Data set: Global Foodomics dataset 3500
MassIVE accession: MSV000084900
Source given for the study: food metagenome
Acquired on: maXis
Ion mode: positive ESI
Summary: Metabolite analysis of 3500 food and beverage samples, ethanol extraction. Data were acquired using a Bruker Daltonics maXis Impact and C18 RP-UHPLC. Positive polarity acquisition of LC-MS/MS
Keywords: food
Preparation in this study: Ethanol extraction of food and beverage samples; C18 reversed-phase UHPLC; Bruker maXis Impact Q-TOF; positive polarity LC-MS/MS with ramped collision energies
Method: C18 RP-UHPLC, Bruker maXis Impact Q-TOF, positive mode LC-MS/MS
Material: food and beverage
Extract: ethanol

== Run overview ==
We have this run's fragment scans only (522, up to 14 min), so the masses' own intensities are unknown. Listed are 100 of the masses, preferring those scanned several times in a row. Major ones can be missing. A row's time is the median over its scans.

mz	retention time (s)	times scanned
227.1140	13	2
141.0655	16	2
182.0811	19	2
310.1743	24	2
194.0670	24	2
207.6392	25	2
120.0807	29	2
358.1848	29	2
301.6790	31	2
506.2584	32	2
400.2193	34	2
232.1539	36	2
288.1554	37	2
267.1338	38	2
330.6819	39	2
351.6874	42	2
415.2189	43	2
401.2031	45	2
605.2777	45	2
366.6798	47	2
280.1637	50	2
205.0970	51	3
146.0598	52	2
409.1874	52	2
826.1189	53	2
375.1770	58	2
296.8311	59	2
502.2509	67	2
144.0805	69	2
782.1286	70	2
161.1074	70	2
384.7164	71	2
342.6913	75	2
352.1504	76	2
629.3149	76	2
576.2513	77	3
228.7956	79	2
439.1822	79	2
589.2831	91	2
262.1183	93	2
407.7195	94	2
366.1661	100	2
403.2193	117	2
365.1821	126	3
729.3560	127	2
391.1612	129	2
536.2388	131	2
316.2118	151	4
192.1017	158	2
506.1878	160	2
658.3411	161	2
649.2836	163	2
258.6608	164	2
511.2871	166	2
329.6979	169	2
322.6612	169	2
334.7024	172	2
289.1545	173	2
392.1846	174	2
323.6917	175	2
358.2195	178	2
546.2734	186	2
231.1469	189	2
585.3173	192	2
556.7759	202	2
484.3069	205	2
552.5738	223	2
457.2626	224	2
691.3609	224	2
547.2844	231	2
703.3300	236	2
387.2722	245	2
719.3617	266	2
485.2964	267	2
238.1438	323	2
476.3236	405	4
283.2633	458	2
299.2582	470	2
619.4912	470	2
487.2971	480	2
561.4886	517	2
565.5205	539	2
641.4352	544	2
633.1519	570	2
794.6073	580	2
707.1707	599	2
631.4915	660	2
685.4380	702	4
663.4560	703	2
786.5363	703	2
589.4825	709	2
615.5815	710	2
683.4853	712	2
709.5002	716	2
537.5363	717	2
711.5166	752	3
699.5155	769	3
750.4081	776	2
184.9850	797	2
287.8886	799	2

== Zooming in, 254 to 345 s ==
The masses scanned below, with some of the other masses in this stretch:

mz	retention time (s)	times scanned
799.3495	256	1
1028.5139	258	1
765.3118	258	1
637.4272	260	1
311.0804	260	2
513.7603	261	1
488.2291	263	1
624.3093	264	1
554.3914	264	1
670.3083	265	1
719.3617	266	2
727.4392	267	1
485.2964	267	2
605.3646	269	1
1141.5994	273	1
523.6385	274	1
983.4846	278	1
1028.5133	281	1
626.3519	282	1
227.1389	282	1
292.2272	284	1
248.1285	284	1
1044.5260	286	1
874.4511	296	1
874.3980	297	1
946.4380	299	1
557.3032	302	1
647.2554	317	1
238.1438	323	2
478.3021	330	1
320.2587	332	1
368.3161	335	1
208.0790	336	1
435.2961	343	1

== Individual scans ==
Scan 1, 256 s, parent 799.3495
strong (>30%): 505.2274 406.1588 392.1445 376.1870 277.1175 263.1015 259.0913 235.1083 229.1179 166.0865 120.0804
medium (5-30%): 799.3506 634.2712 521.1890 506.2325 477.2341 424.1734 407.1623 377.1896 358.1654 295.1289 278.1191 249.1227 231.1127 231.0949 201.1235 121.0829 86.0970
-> By mass alone: 120.0804 C8H10N+, 86.0970 C5H12N+. Often a marker: 120.0804 (phenylalanine immonium); isomers are possible.

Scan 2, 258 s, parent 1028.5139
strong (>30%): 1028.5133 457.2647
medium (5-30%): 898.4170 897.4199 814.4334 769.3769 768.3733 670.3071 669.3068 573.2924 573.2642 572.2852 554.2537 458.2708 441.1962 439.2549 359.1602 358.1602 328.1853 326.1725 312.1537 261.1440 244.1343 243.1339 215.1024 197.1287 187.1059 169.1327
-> Best ion formula, uncertain: C45H74N9O18+.
Annotated peaks: 169.1327 = C9H17N2O+ | 197.1287 = C10H17N2O2+ | 215.1024 = C9H15N2O4+ | 261.1440 = C11H21N2O5+ | 1028.5133 = C45H74N9O18+ precursor

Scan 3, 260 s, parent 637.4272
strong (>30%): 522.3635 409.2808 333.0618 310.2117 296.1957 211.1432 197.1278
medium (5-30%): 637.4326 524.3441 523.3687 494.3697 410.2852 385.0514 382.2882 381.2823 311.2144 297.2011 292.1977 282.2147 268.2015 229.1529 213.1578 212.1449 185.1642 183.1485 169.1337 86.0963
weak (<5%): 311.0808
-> Likely formula C32H56N6O7 ([M+H]+, ion C32H57N6O7+).
Annotated peaks: 86.0963 = C5H12N+ | 169.1337 = C9H17N2O+ | 183.1485 = C10H19N2O+ | 185.1642 = C10H21N2O+ | 197.1278 = C10H17N2O2+ | 211.1432 = C11H19N2O2+ | 268.2015 = C14H26N3O2+ | 282.2147 = C10H28N5O4+ | 292.1977 = C11H26N5O4+ | 296.1957 = C15H26N3O3+ | 310.2117 = C16H28N3O3+ | 311.0808 = C20H11N2O2+ | 409.2808 = C21H37N4O4+ | 494.3697 = C26H48N5O4+ | 522.3635 = C27H48N5O5+ | 524.3441 = C26H46N5O6+ | 637.4326 = C32H57N6O7+ precursor

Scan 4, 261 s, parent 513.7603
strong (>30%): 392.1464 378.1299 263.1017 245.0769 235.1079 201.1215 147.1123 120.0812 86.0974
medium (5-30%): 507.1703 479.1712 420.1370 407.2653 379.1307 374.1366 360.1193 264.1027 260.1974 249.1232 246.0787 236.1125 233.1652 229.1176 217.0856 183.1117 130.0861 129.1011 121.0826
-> By mass alone: 147.1123 C6H15N2O2+, 120.0812 C8H10N+. Often a marker: 120.0812 (phenylalanine immonium); isomers are possible.

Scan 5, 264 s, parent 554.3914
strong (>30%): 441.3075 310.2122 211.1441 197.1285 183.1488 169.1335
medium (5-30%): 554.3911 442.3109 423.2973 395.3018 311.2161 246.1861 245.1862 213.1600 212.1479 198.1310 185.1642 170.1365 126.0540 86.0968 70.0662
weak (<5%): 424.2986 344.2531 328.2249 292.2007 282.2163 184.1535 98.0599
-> Likely formula C28H51N5O6 ([M+H]+, ion C28H52N5O6+).
Annotated peaks: 86.0968 = C5H12N+ | 126.0540 = C6H8NO2+ | 169.1335 = C9H17N2O+ | 183.1488 = C10H19N2O+ | 185.1642 = C10H21N2O+ | 197.1285 = C10H17N2O2+ | 211.1441 = C11H19N2O2+ | 213.1600 = C11H21N2O2+ | 245.1862 = C12H25N2O3+ | 246.1861 = C16H24NO+ | 282.2163 = C15H28N3O2+ | 292.2007 = C16H26N3O2+ | 310.2122 = C16H28N3O3+ | 395.3018 = C21H39N4O3+ | 423.2973 = C22H39N4O4+ | 441.3075 = C22H41N4O5+ | 554.3911 = C28H52N5O6+ precursor

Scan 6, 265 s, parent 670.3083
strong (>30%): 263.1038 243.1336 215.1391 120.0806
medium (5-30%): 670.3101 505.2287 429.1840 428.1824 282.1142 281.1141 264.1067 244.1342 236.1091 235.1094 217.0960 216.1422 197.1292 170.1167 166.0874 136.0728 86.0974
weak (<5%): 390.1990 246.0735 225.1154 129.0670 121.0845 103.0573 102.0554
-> Likely formula C33H43N5O10 ([M+H]+, ion C33H44N5O10+).
Annotated peaks: 102.0554 = C4H8NO2+ | 120.0806 = C8H10N+ | 170.1167 = C9H16NO2+ | 197.1292 = C10H17N2O2+ | 215.1391 = C10H19N2O3+ | 235.1094 = C15H13N3+• | 243.1336 = C11H19N2O4+ | 263.1038 = C13H15N2O4+ | 281.1141 = C13H17N2O5+ | 428.1824 = C22H26N3O6+ | 505.2287 = C24H33N4O8+ | 670.3101 = C33H44N5O10+ precursor
Structure candidates for C33H43N5O10 [M+H]+, most likely first: CCC(C)C(NC(=O)C(N)CCC(=O)O)C(=O)NC(Cc1ccccc1)C(=O)NC(CC(=O)O)C(=O)NC(Cc1ccccc1)C(=O)O (in silico) 0.16 | something else 0.84

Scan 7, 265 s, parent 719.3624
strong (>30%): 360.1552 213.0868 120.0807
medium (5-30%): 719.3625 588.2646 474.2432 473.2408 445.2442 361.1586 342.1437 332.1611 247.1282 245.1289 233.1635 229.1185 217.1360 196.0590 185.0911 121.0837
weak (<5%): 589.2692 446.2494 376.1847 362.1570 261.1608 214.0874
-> Likely formula C34H50N6O11 ([M+H]+, ion C34H51N6O11+).
Annotated peaks: 120.0807 = C8H10N+ | 185.0911 = C8H13N2O3+ | 213.0868 = C9H13N2O4+ | 245.1289 = C14H17N2O2+ | 247.1282 = C10H19N2O5+ | 261.1608 = C15H21N2O2+ | 332.1611 = C17H22N3O4+ | 342.1437 = C18H20N3O4+ | 360.1552 = C18H22N3O5+ | 588.2646 = C28H38N5O9+ | 719.3625 = C34H51N6O11+ precursor

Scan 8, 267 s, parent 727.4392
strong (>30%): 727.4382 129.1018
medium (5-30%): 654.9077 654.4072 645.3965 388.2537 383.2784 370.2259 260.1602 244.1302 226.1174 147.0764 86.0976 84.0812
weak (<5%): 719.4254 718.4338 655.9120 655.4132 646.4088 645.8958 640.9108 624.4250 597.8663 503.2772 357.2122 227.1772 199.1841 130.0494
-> Best ion formula, uncertain: C38H59N6O8+. Another ion of the same compound would help confirm this.
Annotated peaks: 84.0812 = C5H10N+ | 130.0494 = C5H8NO3+ | 147.0764 = C5H11N2O3+ | 260.1602 = C11H22N3O4+ | 357.2122 = C16H29N4O5+ | 370.2259 = C25H28N3+ | 388.2537 = C17H34N5O5+ | 645.3965 = C33H53N6O7+ loss of C5H6O | 654.4072 = C35H54N6O6+• | 727.4382 = C38H59N6O8+ precursor

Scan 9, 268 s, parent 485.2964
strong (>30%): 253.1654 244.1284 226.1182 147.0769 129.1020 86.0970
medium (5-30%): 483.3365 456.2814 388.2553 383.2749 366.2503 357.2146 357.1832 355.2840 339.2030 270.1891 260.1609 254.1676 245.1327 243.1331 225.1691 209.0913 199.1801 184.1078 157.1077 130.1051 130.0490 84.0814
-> By mass alone: 157.1077 C6H13N4O+, 130.0490 C5H8NO3+, 86.0970 C5H12N+, 84.0814 C5H10N+. Often a marker: 86.0970 (leucine or isoleucine immonium), 84.0814 (lysine or pipecolate immonium); isomers are possible.

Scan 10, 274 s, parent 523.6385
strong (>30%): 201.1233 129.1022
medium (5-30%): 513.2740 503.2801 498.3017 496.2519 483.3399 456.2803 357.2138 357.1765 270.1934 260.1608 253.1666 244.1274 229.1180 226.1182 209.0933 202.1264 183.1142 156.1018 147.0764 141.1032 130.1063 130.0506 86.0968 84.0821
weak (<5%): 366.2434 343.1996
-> By mass alone: 156.1018 C8H14NO2+, 147.0764 C5H11N2O3+, 130.0506 C5H8NO3+, 86.0968 C5H12N+. Often a marker: 86.0968 (leucine or isoleucine immonium); isomers are possible.

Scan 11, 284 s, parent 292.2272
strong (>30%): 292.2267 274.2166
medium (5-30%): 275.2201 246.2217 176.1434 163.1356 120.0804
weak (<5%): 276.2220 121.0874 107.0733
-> Likely formula C18H29NO2 ([M+H]+, ion C18H30NO2+).
Annotated peaks: 120.0804 = C8H10N+ | 163.1356 = C11H17N+• | 176.1434 = C12H18N+ | 246.2217 = C17H28N+ loss of CH2O2 | 274.2166 = C18H28NO+ loss of H2O | 292.2267 = C18H30NO2+ precursor

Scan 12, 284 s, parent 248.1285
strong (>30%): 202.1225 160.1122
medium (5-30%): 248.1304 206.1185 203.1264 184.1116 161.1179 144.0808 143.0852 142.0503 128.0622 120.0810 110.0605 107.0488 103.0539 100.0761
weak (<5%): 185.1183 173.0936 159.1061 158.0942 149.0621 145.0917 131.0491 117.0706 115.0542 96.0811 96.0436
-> Likely formula C14H17NO3 ([M+H]+, ion C14H18NO3+).
Annotated peaks: 96.0811 = C6H10N+ | 100.0761 = C5H10NO+ | 103.0539 = C8H7+ | 107.0488 = C7H7O+ | 110.0605 = C6H8NO+ | 117.0706 = C9H9+ | 120.0810 = C8H10N+ | 128.0622 = C10H8+• | 142.0503 = C6H8NO3+ | 143.0852 = C11H11+ | 144.0808 = C10H10N+ | 160.1122 = C11H14N+ loss of C3H4O3 | 184.1116 = C13H14N+ loss of CH2O2 + H2O | 202.1225 = C13H16NO+ loss of CH2O2 | 248.1304 = C14H18NO3+ precursor
Structure candidates for C14H17NO3 [M+H]+, most likely first: 2-(4-oxopent-2-en-2-ylamino)-3-phenylpropanoic acid, CC(=O)C=C(C)NC(Cc1ccccc1)C(=O)O 0.44 | something else 0.56

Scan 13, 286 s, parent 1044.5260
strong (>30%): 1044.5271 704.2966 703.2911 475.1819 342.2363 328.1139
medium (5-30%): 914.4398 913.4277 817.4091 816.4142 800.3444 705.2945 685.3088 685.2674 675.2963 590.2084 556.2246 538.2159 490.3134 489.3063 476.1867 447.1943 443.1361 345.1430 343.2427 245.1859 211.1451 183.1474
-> Best ion formula, uncertain: C49H74N9O16+.
Annotated peaks: 245.1859 = C12H25N2O3+ | 342.2363 = C13H28N9O2+ | 1044.5271 = C49H74N9O16+ precursor

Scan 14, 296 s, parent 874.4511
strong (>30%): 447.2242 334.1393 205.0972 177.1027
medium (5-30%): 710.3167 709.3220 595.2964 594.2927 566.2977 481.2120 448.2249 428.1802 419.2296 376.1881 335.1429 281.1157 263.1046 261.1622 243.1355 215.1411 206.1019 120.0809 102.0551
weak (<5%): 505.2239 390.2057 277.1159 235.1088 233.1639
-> Best ion formula, uncertain: C49H60N7O8+.
Annotated peaks: 102.0551 = C4H8NO2+ | 120.0809 = C8H10N+ | 177.1027 = C10H13N2O+ | 205.0972 = C11H13N2O2+ | 233.1639 = C14H21N2O+ | 243.1355 = C12H15N6+ | 261.1622 = C20H21+ | 263.1046 = C14H11N6+ | 390.2057 = C25H28NO3+ | 419.2296 = C21H31N4O5+ | 428.1802 = C22H26N3O6+ | 447.2242 = C22H31N4O6+ | 566.2977 = C30H40N5O6+ | 709.3220 = C40H45N4O8+ | 710.3167 = C39H44N5O8+

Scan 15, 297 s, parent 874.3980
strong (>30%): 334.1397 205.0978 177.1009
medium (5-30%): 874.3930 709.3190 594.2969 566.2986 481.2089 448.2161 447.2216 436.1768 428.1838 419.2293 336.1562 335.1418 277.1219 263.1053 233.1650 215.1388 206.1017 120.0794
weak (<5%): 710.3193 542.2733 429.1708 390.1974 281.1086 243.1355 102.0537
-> Likely formula C44H55N7O12 ([M+H]+, ion C44H56N7O12+).
Annotated peaks: 177.1009 = C8H11N5+• | 205.0978 = C11H13N2O2+ | 215.1388 = C10H19N2O3+ | 233.1650 = C14H21N2O+ | 243.1355 = C12H15N6+ | 277.1219 = C19H17O2+ | 281.1086 = C8H17N4O7+ | 874.3930 = C44H56N7O12+ precursor
Structure candidates for C44H55N7O12 [M+H]+, most likely first: CCC(C)C(NC(=O)C(CCC(=O)O)NC(=O)C(Cc1ccccc1)NC(=O)CN)C(=O)NC(Cc1ccccc1)C(=O)NC(CC(=O)O)C(=O)NC(Cc1ccccc1)C(=O)O (in silico) 0.16 | something else 0.84

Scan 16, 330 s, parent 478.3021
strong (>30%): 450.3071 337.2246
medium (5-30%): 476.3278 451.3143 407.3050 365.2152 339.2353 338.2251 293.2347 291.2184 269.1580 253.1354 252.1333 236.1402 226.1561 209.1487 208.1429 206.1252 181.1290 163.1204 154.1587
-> Losses from the precursor: CO to 450.3071. By mass alone: 154.1587 C10H20N+.

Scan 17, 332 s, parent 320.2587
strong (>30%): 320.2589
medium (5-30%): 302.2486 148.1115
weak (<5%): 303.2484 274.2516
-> Likely formula C20H33NO2 ([M+H]+, ion C20H34NO2+).
Annotated peaks: 148.1115 = C10H14N+ | 274.2516 = C19H32N+ loss of CH2O2 | 302.2486 = C20H32NO+ loss of H2O | 320.2589 = C20H34NO2+ precursor
Structure candidates for C20H33NO2 [M+H]+, most likely first: Cc1cccc(CCCCCCCCCCCCCC(=O)O)n1 (in silico) 0.10 | something else 0.90

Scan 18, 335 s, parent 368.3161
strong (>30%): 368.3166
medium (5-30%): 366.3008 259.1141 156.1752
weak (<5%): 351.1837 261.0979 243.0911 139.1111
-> Composition C22H42NO3+; not identified further.

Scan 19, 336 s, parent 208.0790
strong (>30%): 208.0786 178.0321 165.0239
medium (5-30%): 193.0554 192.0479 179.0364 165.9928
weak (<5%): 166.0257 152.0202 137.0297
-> Likely formula C11H13NOS ([M+H]+, ion C11H14NOS+).
Annotated peaks: 165.0239 = C8H7NOS+• | 178.0321 = C9H8NOS+ loss of C2H6 | 192.0479 = C10H10NOS+ loss of CH4 | 193.0554 = C10H11NOS+• | 208.0786 = C11H14NOS+ precursor

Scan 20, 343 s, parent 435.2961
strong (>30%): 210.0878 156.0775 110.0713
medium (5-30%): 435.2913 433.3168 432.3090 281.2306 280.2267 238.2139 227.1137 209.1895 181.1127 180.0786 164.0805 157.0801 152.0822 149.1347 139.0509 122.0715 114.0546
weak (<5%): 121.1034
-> Likely formula C23H38N4O4 ([M+H]+, ion C23H39N4O4+).
Annotated peaks: 110.0713 = C5H8N3+ | 114.0546 = C5H8NO2+ | 122.0715 = C6H8N3+ | 139.0509 = C6H7N2O2+ | 152.0822 = C7H10N3O+ | 156.0775 = C6H10N3O2+ | 209.1895 = C14H25O+ | 210.0878 = C9H12N3O3+ | 227.1137 = C9H15N4O3+ | 280.2267 = C17H30NO2+ | 435.2913 = C23H39N4O4+ precursor

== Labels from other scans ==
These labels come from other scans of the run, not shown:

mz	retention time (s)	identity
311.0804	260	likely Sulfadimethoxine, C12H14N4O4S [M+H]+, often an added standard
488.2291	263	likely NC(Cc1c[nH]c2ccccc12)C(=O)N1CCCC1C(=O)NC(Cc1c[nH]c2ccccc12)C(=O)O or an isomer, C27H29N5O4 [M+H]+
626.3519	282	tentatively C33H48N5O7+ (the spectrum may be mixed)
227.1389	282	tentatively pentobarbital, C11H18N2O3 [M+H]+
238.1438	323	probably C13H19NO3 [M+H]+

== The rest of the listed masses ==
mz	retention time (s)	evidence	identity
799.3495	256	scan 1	unassigned
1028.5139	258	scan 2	tentatively C45H74N9O18+
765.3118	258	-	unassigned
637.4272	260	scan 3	probably C32H56N6O7 [M+H]+
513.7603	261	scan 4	unassigned
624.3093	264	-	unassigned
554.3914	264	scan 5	probably C28H51N5O6 [M+H]+
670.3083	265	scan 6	probably C33H43N5O10 [M+H]+
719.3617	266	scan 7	probably C34H50N6O11 [M+H]+
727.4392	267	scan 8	tentatively C38H59N6O8+
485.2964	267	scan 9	unassigned
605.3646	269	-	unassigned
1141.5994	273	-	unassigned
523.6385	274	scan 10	unassigned
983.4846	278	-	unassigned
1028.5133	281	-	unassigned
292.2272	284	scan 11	probably C18H29NO2 [M+H]+
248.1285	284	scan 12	probably C14H17NO3 [M+H]+
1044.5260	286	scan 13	tentatively C49H74N9O16+
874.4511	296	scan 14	tentatively C49H60N7O8+
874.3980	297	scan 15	probably C44H55N7O12 [M+H]+
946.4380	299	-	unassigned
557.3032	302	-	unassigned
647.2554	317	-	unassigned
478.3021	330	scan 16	unassigned
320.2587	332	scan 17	probably C20H33NO2 [M+H]+
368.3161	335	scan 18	probably C22H42NO3+
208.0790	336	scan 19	probably C11H13NOS [M+H]+
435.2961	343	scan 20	probably C23H38N4O4 [M+H]+